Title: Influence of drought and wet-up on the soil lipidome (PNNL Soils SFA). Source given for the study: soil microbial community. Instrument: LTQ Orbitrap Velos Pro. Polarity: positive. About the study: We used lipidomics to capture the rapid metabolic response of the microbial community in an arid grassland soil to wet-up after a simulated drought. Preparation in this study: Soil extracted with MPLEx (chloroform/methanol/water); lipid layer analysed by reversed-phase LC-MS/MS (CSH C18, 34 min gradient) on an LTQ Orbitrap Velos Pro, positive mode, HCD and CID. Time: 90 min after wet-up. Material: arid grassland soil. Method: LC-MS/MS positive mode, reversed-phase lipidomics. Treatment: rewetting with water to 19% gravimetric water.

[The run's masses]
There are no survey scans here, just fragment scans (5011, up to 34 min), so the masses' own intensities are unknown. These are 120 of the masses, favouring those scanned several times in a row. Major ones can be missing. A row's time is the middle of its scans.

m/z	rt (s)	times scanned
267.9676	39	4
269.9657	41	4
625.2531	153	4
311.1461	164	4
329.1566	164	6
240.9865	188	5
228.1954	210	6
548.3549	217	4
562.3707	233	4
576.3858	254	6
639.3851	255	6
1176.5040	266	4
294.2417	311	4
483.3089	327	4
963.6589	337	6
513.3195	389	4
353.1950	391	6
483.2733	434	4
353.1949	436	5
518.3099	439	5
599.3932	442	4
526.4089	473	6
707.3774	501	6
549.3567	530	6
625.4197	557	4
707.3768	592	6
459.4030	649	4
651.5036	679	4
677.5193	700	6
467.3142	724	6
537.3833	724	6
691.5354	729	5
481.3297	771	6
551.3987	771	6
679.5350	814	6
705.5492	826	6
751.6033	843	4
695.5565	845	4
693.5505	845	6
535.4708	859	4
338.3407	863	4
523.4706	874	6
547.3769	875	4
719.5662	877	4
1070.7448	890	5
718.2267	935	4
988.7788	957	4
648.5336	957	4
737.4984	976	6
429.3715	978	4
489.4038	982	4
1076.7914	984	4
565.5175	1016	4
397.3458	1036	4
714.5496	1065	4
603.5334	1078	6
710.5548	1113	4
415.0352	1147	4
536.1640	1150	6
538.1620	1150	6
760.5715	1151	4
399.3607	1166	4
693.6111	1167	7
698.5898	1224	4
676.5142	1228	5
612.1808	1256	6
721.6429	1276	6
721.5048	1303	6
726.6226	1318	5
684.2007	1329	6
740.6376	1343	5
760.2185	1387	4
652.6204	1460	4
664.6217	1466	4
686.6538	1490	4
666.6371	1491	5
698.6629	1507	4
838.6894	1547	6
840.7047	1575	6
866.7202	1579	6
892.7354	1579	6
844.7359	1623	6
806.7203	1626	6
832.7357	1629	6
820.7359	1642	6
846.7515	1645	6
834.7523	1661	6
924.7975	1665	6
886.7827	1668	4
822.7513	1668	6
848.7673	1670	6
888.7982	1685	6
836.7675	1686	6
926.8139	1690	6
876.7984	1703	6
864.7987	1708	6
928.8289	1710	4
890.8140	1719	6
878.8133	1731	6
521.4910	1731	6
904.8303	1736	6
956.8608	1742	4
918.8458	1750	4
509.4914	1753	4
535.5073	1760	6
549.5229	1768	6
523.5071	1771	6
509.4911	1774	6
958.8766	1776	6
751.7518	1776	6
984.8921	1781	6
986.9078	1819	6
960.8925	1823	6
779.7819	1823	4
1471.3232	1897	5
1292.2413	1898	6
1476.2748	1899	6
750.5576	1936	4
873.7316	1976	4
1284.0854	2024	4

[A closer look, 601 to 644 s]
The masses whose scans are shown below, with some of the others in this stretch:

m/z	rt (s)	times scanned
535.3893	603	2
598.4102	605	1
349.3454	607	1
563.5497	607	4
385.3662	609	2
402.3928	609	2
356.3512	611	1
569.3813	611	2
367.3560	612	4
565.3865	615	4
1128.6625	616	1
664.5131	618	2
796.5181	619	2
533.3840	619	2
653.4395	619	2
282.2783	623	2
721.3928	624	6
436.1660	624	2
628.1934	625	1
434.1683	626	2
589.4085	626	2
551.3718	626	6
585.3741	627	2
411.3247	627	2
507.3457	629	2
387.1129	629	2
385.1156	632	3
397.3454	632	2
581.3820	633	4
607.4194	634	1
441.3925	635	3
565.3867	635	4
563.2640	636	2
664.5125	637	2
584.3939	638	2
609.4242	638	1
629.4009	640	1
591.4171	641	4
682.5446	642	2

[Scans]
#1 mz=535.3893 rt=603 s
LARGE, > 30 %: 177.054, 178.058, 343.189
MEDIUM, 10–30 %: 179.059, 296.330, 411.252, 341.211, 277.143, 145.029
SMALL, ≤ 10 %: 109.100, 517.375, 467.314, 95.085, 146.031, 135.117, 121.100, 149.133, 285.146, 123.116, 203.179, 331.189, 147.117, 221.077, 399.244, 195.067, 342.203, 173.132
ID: Fragments with one fitting formula: 135.117 C10H15+, 121.100 C9H13+, 109.100 C8H13+, 95.085 C7H11+. No confident formula. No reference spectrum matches.

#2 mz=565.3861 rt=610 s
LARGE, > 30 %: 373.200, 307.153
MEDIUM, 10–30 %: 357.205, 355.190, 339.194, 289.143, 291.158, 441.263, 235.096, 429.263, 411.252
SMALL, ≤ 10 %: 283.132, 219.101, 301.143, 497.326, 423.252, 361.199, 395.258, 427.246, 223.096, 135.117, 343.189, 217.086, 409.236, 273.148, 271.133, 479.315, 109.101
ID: Ion formula probably C36H53O5+. Confidence 0.88. Likely class: Prenol lipids.
Peak assignments:
- 497.326 C31H45O5+
- 479.315 C31H43O4+
- 441.263 C27H37O5+
- 429.263 C26H37O5+
- 427.246 C26H35O5+
- 423.252 C27H35O4+
- 411.252 C26H35O4+
- 409.236 C26H33O4+
- 395.258 C26H35O3+
- 373.200 C22H29O5+
- 361.199 C21H29O5+
- 357.205 C22H29O4+
- 355.190 C22H27O4+
- 343.189 C21H27O4+
- 339.194 C22H27O3+
- 307.153 C17H23O5+
- 301.143 C18H21O4+
- 291.158 C17H23O4+
- 289.143 C17H21O4+
- 283.132 C18H19O3+
- 273.148 C17H21O3+
- 271.133 C17H19O3+
- 235.096 C13H15O4+
- 223.096 C12H15O4+
- 219.101 C13H15O3+
- 217.086 C13H13O3+
- 135.117 C10H15+

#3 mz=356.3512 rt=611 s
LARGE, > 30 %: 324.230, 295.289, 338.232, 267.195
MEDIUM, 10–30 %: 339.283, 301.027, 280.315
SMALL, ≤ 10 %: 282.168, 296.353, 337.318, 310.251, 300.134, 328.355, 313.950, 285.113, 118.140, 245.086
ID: Ion formula probably C22H46NO2+.

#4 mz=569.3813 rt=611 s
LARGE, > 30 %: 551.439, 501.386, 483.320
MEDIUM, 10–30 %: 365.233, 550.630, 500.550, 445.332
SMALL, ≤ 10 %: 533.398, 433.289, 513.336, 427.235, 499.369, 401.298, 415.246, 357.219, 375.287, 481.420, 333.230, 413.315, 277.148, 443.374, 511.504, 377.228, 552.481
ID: The ion is C35H53O6+. A better scan would help confirm this. Some main peaks are unassigned, so the spectrum may be mixed.

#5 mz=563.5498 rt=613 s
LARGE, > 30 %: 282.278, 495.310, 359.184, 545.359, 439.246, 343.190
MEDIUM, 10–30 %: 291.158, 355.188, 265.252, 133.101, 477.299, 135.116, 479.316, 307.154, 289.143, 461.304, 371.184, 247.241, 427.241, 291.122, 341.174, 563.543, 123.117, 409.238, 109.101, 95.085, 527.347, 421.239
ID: Ion formula probably C36H71N2O2+. A better scan would help confirm this. Some main peaks are unassigned, so the spectrum may be mixed.

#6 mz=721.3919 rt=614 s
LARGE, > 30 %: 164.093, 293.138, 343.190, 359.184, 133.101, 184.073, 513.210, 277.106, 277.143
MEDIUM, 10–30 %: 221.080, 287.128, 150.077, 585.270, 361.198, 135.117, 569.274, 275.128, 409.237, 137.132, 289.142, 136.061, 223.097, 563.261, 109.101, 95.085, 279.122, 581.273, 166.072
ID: Fragments with one fitting formula: 164.093 C7H10N5+, 150.077 C6H8N5+, 137.132 C10H17+, 136.061 C5H6N5+, 135.117 C10H15+, 133.101 C10H13+, 109.101 C8H13+, 95.085 C7H11+. Often a marker: 136.061 (protonated adenine); isomers are possible. No confident formula. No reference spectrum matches.

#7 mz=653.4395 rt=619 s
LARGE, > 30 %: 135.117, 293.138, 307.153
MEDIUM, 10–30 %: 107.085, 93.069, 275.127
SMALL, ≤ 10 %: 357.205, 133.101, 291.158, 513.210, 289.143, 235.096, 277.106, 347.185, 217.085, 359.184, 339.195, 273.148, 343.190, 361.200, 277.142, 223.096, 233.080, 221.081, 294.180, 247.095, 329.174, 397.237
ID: Tentative formulas, best first: C40H61O7+ 0.69. The first would be C40H60O7 as [M+H]+. Under C40H61O7+: fragment formulas: 361.200 C21H29O5+, 359.184 C21H27O5+, 357.205 C22H29O4+, 347.185 C20H27O5+, 343.190 C21H27O4+, 339.195 C22H27O3+, 307.153 C17H23O5+, 293.138 C16H21O5+, 291.158 C17H23O4+, 289.143 C17H21O4+, 277.142 C16H21O4+, 277.106 C15H17O5+, 275.127 C16H19O4+, 273.148 C17H21O3+, 247.095 C14H15O4+, 235.096 C13H15O4+, 233.080 C13H13O4+, 223.096 C12H15O4+, 221.081 C12H13O4+, 217.085 C13H13O3+, 135.117 C10H15+, 133.101 C10H13+, 107.085 C8H11+, 93.069 C7H9+. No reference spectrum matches.

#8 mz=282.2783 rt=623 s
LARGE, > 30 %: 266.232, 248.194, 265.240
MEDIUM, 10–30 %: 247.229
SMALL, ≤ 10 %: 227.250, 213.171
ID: Ion formula probably C18H36NO+. Some main peaks are unassigned, so the spectrum may be mixed.

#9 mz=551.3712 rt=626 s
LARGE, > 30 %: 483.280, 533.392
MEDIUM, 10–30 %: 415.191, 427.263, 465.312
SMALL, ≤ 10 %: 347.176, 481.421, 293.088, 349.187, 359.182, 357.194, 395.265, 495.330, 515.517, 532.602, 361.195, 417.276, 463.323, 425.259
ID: Ion formula probably C35H51O5+. A better scan would help confirm this. Some main peaks are unassigned, so the spectrum may be mixed.

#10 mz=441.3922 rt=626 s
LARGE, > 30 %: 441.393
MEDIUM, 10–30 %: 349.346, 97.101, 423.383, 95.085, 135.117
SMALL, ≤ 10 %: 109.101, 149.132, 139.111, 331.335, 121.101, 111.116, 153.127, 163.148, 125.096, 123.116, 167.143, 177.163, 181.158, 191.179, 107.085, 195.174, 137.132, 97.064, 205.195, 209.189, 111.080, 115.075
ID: Tentatively the lipid MG 24:1 (C27H52O4, [M+H]+). Confidence 0.67.
Peak assignments:
- 441.393 C27H53O4+ precursor
- 423.383 C27H51O3+
- 349.346 C24H45O+
- 331.335 C24H43+
- 209.189 C14H25O+
- 205.195 C15H25+
- 195.174 C13H23O+
- 191.179 C14H23+
- 181.158 C12H21O+
- 177.163 C13H21+
- 167.143 C11H19O+
- 163.148 C12H19+
- 153.127 C10H17O+
- 149.132 C11H17+
- 139.111 C9H15O+
- 137.132 C10H17+
- 135.117 C10H15+
- 125.096 C8H13O+
- 123.116 C9H15+
- 121.101 C9H13+
- 115.075 C6H11O2+
- 111.116 C8H15+
- 111.080 C7H11O+
- 109.101 C8H13+
- 107.085 C8H11+
- 97.101 C7H13+
- 97.064 C6H9O+
- 95.085 C7H11+

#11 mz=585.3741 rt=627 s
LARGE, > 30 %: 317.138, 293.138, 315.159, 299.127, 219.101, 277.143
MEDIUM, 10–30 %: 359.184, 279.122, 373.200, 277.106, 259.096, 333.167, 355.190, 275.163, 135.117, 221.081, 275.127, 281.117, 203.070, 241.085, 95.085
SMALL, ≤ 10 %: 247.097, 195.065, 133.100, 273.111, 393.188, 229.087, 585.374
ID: Ion formula probably C35H53O7+. Confidence 0.78.
Peak assignments:
- 585.374 C35H53O7+ precursor
- 393.188 C21H29O7+
- 373.200 C22H29O5+
- 359.184 C21H27O5+
- 355.190 C22H27O4+
- 333.167 C19H25O5+
- 317.138 C18H21O5+
- 315.159 C19H23O4+
- 299.127 C18H19O4+
- 293.138 C16H21O5+
- 281.117 C18H17O3+
- 279.122 C15H19O5+
- 277.143 C16H21O4+
- 277.106 C15H17O5+
- 275.163 C17H23O3+
- 275.127 C16H19O4+
- 273.111 C16H17O4+
- 259.096 C15H15O4+
- 247.097 C14H15O4+
- 241.085 C15H13O3+
- 221.081 C12H13O4+
- 219.101 C13H15O3+
- 203.070 C12H11O3+
- 195.065 C10H11O4+
- 135.117 C10H15+
- 133.100 C10H13+
- 95.085 C7H11+

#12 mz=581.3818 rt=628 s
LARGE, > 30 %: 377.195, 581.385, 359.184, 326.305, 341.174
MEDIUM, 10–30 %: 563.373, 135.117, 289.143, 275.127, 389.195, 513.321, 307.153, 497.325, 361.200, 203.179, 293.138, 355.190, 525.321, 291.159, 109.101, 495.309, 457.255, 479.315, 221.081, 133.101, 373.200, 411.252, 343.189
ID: Ion formula probably C36H53O6+. Confidence 0.88.
Peak assignments:
- 581.385 C36H53O6+ precursor
- 563.373 C36H51O5+
- 525.321 C32H45O6+
- 513.321 C31H45O6+
- 497.325 C31H45O5+
- 495.309 C31H43O5+
- 479.315 C31H43O4+
- 411.252 C26H35O4+
- 389.195 C22H29O6+
- 377.195 C21H29O6+
- 373.200 C22H29O5+
- 361.200 C21H29O5+
- 359.184 C21H27O5+
- 355.190 C22H27O4+
- 343.189 C21H27O4+
- 341.174 C21H25O4+
- 307.153 C17H23O5+
- 293.138 C16H21O5+
- 291.159 C17H23O4+
- 289.143 C17H21O4+
- 275.127 C16H19O4+
- 221.081 C12H13O4+
- 203.179 C15H23+
- 135.117 C10H15+
- 133.101 C10H13+
- 109.101 C8H13+

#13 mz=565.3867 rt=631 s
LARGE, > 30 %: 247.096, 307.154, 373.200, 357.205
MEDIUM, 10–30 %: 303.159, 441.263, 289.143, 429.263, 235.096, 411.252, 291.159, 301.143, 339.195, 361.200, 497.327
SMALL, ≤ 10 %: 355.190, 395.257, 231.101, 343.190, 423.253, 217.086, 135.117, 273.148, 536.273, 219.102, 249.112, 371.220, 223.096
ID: Likely formula C36H52O5 ([M+H]+, ion C36H53O5+). Confidence 0.73. Likely class: Prenol lipids.
Peak assignments:
- 441.263 C27H37O5+
- 429.263 C26H37O5+
- 423.253 C27H35O4+
- 411.252 C26H35O4+
- 395.257 C26H35O3+
- 373.200 C22H29O5+
- 371.220 C23H31O4+
- 361.200 C21H29O5+
- 357.205 C22H29O4+
- 355.190 C22H27O4+
- 343.190 C21H27O4+
- 339.195 C22H27O3+
- 307.154 C17H23O5+
- 303.159 C18H23O4+
- 301.143 C18H21O4+
- 291.159 C17H23O4+
- 289.143 C17H21O4+
- 273.148 C17H21O3+
- 249.112 C14H17O4+
- 247.096 C14H15O4+
- 235.096 C13H15O4+
- 231.101 C14H15O3+
- 223.096 C12H15O4+
- 219.102 C13H15O3+
- 217.086 C13H13O3+
- 135.117 C10H15+

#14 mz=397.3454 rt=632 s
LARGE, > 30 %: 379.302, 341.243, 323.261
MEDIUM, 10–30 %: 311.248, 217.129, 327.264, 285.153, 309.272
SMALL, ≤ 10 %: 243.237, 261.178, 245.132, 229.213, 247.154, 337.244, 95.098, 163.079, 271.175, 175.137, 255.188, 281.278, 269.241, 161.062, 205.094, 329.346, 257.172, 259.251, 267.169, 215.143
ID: The ion is C28H45O+. A better scan would help confirm this. Some main peaks are unassigned, so the spectrum may be mixed.

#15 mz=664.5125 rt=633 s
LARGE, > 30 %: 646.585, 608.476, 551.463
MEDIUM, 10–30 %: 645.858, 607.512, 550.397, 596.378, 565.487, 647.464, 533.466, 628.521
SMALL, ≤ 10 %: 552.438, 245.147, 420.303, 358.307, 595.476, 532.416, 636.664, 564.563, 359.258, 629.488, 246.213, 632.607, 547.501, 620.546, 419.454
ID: Ion formula probably C39H70NO7+. A better scan would help confirm this.

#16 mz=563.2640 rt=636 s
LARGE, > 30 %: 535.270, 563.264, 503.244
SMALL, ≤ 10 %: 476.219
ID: Ion formula probably C34H35N4O4+. Confidence 0.82. Likely class: Tetrapyrroles and derivatives.
Peak assignments:
- 563.264 C34H35N4O4+ precursor
- 535.270 C33H35N4O3+
- 503.244 C32H31N4O2+
- 476.219 C32H30NO3+
Structure candidates for C34H34N4O4 [M+H]+, most likely first:
- C=CC1=C(C)c2cc3[nH]c(cc4nc(cc5[nH]c(cc1n2)c(C)c5CCC(=O)O)C(CCOC=O)=C4C)c(C)c3C=C: 0.20
- other: 0.80

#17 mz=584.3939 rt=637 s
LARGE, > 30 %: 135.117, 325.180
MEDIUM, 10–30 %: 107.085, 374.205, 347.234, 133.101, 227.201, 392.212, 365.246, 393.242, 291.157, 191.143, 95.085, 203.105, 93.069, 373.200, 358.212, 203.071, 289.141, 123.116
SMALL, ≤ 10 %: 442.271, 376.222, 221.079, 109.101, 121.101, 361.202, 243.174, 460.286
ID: Fragments with one fitting formula: 135.117 C10H15+, 133.101 C10H13+, 123.116 C9H15+, 121.101 C9H13+, 109.101 C8H13+, 107.085 C8H11+, 95.085 C7H11+, 93.069 C7H9+. No confident formula. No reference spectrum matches.

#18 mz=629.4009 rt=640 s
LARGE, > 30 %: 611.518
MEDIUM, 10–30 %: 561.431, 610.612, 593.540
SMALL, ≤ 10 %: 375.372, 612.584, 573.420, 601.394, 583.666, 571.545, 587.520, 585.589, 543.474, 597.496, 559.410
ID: Ion formula probably C35H58NaO8+. This ion alone may not settle the call.

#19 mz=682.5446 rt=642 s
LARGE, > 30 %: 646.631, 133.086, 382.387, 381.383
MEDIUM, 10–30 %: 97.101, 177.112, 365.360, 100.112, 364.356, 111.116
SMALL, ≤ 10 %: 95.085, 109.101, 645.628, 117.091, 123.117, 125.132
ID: Likely inorganic or metal-containing ion. A better scan would help confirm this. Confidence 0.75.

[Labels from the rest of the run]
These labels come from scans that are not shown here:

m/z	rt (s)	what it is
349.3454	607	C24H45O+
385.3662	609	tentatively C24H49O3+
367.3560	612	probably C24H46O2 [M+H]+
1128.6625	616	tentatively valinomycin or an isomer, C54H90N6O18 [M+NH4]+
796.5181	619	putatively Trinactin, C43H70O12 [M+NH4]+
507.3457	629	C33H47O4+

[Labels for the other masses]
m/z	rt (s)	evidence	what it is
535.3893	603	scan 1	unlabelled
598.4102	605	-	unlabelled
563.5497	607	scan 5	tentatively C36H71N2O2+ (the spectrum may be mixed)
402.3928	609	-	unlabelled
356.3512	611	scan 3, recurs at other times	tentatively C22H46NO2+ (perhaps background, or a peak's tail)
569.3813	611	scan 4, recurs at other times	probably C35H53O6+ (the spectrum may be mixed) (perhaps background, or a peak's tail)
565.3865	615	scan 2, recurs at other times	tentatively C36H53O5+ (perhaps background, or a peak's tail)
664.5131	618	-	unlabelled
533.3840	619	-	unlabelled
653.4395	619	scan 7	unlabelled
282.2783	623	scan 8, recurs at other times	tentatively C18H36NO+ (the spectrum may be mixed) (perhaps background, or a peak's tail)
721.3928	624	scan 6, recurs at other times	unlabelled (perhaps background, or a peak's tail)
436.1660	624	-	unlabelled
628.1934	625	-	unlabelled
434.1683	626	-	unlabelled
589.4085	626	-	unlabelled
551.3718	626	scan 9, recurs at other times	tentatively C35H51O5+ (the spectrum may be mixed) (perhaps background, or a peak's tail)
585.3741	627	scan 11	tentatively C35H53O7+
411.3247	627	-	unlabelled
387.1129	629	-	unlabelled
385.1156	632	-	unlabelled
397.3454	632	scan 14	probably C28H45O+ (the spectrum may be mixed)
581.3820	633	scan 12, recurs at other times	tentatively C36H53O6+ (perhaps background, or a peak's tail)
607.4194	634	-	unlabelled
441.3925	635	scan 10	tentatively MG 24:1, C27H52O4 [M+H]+
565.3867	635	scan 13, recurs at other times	probably C36H52O5 [M+H]+ (perhaps background, or a peak's tail)
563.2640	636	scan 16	tentatively C34H35N4O4+
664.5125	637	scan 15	tentatively C39H70NO7+
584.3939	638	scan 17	unlabelled
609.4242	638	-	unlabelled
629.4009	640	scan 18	tentatively C35H58NaO8+
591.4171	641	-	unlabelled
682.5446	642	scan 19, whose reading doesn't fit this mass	unlabelled